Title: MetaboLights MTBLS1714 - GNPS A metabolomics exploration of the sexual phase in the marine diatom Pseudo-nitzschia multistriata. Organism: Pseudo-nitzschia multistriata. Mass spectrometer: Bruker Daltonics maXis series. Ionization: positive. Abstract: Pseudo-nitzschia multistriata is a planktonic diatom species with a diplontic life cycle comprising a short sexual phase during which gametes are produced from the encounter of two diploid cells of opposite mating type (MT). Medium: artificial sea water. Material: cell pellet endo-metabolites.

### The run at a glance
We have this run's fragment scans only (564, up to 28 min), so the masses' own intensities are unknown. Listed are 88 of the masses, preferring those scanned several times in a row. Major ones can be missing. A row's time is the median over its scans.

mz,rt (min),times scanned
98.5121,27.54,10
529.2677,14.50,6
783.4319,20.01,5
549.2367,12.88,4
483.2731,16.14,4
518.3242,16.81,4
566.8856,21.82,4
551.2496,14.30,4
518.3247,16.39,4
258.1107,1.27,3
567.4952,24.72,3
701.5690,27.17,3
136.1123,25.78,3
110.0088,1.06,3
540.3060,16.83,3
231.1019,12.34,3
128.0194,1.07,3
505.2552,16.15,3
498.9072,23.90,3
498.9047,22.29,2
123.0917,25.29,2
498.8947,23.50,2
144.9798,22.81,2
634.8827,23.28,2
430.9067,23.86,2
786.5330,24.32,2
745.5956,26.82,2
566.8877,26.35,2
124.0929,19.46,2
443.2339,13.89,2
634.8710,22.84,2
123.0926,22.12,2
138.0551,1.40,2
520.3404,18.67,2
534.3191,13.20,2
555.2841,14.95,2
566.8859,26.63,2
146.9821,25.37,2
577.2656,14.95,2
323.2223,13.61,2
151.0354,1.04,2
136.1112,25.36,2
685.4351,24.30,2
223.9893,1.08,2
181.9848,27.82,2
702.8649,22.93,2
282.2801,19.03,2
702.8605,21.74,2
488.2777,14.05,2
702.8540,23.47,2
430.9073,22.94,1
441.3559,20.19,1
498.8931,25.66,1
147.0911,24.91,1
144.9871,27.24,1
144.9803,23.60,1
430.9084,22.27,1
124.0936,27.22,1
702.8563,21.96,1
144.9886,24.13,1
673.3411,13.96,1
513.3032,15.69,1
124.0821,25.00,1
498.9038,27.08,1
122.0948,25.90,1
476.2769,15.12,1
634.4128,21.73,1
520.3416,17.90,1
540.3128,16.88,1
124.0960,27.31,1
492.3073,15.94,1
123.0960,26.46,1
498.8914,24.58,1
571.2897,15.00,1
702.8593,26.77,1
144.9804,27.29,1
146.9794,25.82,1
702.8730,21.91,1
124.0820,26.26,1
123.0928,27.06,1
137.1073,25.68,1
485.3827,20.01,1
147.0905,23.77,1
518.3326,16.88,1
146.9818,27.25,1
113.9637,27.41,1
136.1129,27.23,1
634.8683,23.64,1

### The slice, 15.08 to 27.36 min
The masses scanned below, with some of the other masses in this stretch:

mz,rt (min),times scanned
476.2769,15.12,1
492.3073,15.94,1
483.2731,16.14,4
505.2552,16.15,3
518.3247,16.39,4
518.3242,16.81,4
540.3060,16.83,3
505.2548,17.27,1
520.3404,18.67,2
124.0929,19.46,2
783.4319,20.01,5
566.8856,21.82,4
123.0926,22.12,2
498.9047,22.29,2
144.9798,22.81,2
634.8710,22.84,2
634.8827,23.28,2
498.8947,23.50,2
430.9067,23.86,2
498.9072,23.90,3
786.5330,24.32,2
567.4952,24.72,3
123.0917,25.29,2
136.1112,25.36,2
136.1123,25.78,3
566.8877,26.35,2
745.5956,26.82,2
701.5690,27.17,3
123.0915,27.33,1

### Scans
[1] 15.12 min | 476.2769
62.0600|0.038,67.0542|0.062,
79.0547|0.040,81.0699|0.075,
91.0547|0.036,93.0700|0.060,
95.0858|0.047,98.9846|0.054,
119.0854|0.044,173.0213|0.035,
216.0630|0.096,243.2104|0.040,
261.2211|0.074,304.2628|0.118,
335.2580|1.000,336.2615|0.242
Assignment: LPE 18:3, C23H42NO7P, [M+H]+; lysophosphatidylethanolamine by its class-specific fragments. The chain is known only by its carbons and double bonds.
Fragment ions: 335.2580 C21H35O3+ | 304.2628 C20H34NO+ | 261.2211 C18H29O+ | 243.2104 C18H27+ | 216.0630 C5H15NO6P+ | 119.0854 C9H11+ | 98.9846 H4O4P+ | 95.0858 C7H11+ | 93.0700 C7H9+ | 81.0699 C6H9+ | 79.0547 C6H7+ | 67.0542 C5H7+

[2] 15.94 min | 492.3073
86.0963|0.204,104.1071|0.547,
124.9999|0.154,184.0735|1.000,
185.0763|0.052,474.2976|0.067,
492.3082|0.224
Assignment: [M+H]+ of LPC 16:2, C24H46NO7P (rule-based lipid annotation). The chain is known only by its carbons and double bonds.
Fragment ions: 492.3082 precursor | 474.2976 C24H45NO6P+ (H2O lost) | 184.0735 C5H15NO4P+ | 124.9999 C2H6O4P+ | 104.1071 C5H14NO+ | 86.0963 C5H12N+

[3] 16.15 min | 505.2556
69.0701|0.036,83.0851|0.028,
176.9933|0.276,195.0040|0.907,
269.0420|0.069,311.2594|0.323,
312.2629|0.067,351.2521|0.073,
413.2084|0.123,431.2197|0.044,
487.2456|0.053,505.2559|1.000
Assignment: Lipid LPG 16:1 (C22H43O9P, [M+Na]+); chains and positions are not fixed. (p = 0.98).
Fragment ions: 505.2559 precursor | 487.2456 C22H41NaO8P+ (H2O lost) | 311.2594 C19H35O3+ | 195.0040 C3H9NaO6P+ | 176.9933 C3H7NaO5P+ | 69.0701 C5H9+

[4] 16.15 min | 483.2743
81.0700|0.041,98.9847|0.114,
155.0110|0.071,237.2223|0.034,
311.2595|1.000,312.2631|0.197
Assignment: Appears at about the same time as scan 3, and the two masses fit one molecule, C22H43O9P, as [M+Na]+ there and [M+H]+ here. So this ion is probably C22H44O9P+.
Fragment ions: 311.2595 C19H35O3+ | 155.0110 C3H8O5P+ | 98.9847 H4O4P+ | 81.0700 C6H9+

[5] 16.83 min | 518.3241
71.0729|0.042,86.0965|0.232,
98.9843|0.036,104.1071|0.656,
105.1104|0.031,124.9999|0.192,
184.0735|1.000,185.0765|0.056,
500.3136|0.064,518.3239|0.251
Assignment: Lipid: LPC 18:3 (C26H48NO7P, [M+H]+).
Fragment ions: 518.3239 precursor | 500.3136 C26H47NO6P+ (H2O lost) | 184.0735 C5H15NO4P+ | 124.9999 C2H6O4P+ | 104.1071 C5H14NO+ | 86.0965 C5H12N+

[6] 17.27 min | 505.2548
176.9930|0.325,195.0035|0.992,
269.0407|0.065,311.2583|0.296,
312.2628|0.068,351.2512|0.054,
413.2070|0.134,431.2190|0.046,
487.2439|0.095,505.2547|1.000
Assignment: Lipid LPG 16:1 (C22H43O9P, [M+Na]+); chains and positions are not fixed. (p = 0.98).
Fragment ions: 505.2547 precursor | 487.2439 C22H41NaO8P+ (H2O lost) | 413.2070 C19H35NaO6P+ (C3H8O3 lost) | 351.2512 C19H36NaO4+ | 311.2583 C19H35O3+ | 269.0407 C6H15NaO8P+ | 195.0035 C3H9NaO6P+ | 176.9930 C3H7NaO5P+

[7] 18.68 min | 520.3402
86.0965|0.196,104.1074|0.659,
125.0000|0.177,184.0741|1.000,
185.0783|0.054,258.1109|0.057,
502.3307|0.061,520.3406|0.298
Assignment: Level 3: LPC 18:2 | C26H50NO7P | [M+H]+.
Fragment ions: 520.3406 precursor | 502.3307 C26H49NO6P+ (H2O lost) | 258.1109 C8H21NO6P+ | 184.0741 C5H15NO4P+ | 125.0000 C2H6O4P+ | 104.1074 C5H14NO+ | 86.0965 C5H12N+

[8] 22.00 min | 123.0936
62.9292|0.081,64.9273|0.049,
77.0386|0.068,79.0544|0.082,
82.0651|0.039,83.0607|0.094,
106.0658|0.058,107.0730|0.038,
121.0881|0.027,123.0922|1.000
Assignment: Ion formula C7H11N2+; adduct and structure open. (p = 0.91).
Fragment ions: 107.0730 C7H9N+• | 106.0658 C7H8N+ (NH3 lost) | 83.0607 C4H7N2+ (C3H4 lost) | 82.0651 C5H8N+ (C2H3N lost) | 79.0544 C6H7+ (CH4N2 lost) | 77.0386 C6H5+ (CH6N2 lost)

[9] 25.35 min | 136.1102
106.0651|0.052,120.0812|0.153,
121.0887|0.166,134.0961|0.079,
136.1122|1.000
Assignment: Ion formula C9H14N+; adduct and structure open. (p = 0.92).
Fragment ions: 136.1122 precursor | 121.0887 C8H11N+• | 120.0812 C8H10N+ (CH4 lost) | 106.0651 C7H8N+ (C2H6 lost)

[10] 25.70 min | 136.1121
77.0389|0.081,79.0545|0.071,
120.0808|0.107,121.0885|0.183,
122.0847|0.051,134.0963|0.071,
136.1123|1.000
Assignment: Ion formula C9H14N+; adduct and structure open. (p = 1.00).
Fragment ions: 136.1123 precursor | 121.0885 C8H11N+• | 120.0808 C8H10N+ (CH4 lost) | 79.0545 C6H7+ (C3H7N lost) | 77.0389 C6H5+ (C3H9N lost)

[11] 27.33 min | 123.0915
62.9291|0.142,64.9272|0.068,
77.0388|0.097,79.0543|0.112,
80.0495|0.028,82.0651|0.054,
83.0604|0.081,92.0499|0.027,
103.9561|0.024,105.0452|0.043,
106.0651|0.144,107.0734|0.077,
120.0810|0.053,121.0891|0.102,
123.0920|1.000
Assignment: Ion formula C7H11N2+; adduct and structure open. (p = 0.92).
Fragment ions: 107.0734 C7H9N+• | 106.0651 C7H8N+ (NH3 lost) | 92.0499 C6H6N+ (CH5N lost) | 83.0604 C4H7N2+ (C3H4 lost) | 82.0651 C5H8N+ (C2H3N lost) | 80.0495 C5H6N+ (C2H5N lost) | 79.0543 C6H7+ (CH4N2 lost) | 77.0388 C6H5+ (CH6N2 lost)

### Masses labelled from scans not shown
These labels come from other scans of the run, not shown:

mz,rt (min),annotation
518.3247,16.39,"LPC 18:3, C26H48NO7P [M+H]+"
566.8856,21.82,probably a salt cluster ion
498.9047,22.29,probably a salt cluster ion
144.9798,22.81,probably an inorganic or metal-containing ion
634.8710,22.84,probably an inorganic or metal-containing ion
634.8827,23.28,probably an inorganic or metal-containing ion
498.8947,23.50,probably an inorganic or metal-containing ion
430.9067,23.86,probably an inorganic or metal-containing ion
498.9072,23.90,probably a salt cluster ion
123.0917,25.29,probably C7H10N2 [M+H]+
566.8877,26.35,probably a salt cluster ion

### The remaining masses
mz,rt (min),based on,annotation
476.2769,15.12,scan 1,"LPE 18:3, C23H42NO7P [M+H]+"
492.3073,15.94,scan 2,"LPC 16:2, C24H46NO7P [M+H]+"
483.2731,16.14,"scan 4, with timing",probably [M+H]+ of the molecule that gives 505.2552 (LPG 16:1)
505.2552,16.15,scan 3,"LPG 16:1, C22H43O9P [M+Na]+"
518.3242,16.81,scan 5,"LPC 18:3, C26H48NO7P [M+H]+"
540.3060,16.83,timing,probably [M+Na]+ of the molecule that gives 518.3242 (LPC 18:3)
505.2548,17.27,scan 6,"LPG 16:1, C22H43O9P [M+Na]+"
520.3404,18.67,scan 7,"LPC 18:2, C26H50NO7P [M+H]+"
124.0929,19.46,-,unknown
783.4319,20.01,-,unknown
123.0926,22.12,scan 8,C7H11N2+
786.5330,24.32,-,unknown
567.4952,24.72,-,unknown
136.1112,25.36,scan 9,C9H14N+
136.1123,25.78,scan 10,C9H14N+
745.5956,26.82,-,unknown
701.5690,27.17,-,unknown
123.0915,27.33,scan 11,C7H11N2+

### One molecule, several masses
- At 16.15 min, 2 masses probably come from one molecule, LPG 16:1 (C22H43O9P): 505.2552 [M+Na]+ and 483.2731 [M+H]+.
- At 16.81 min, 2 masses probably come from one molecule, LPC 18:3 (C26H48NO7P): 518.3242 [M+H]+ and 540.3060 [M+Na]+.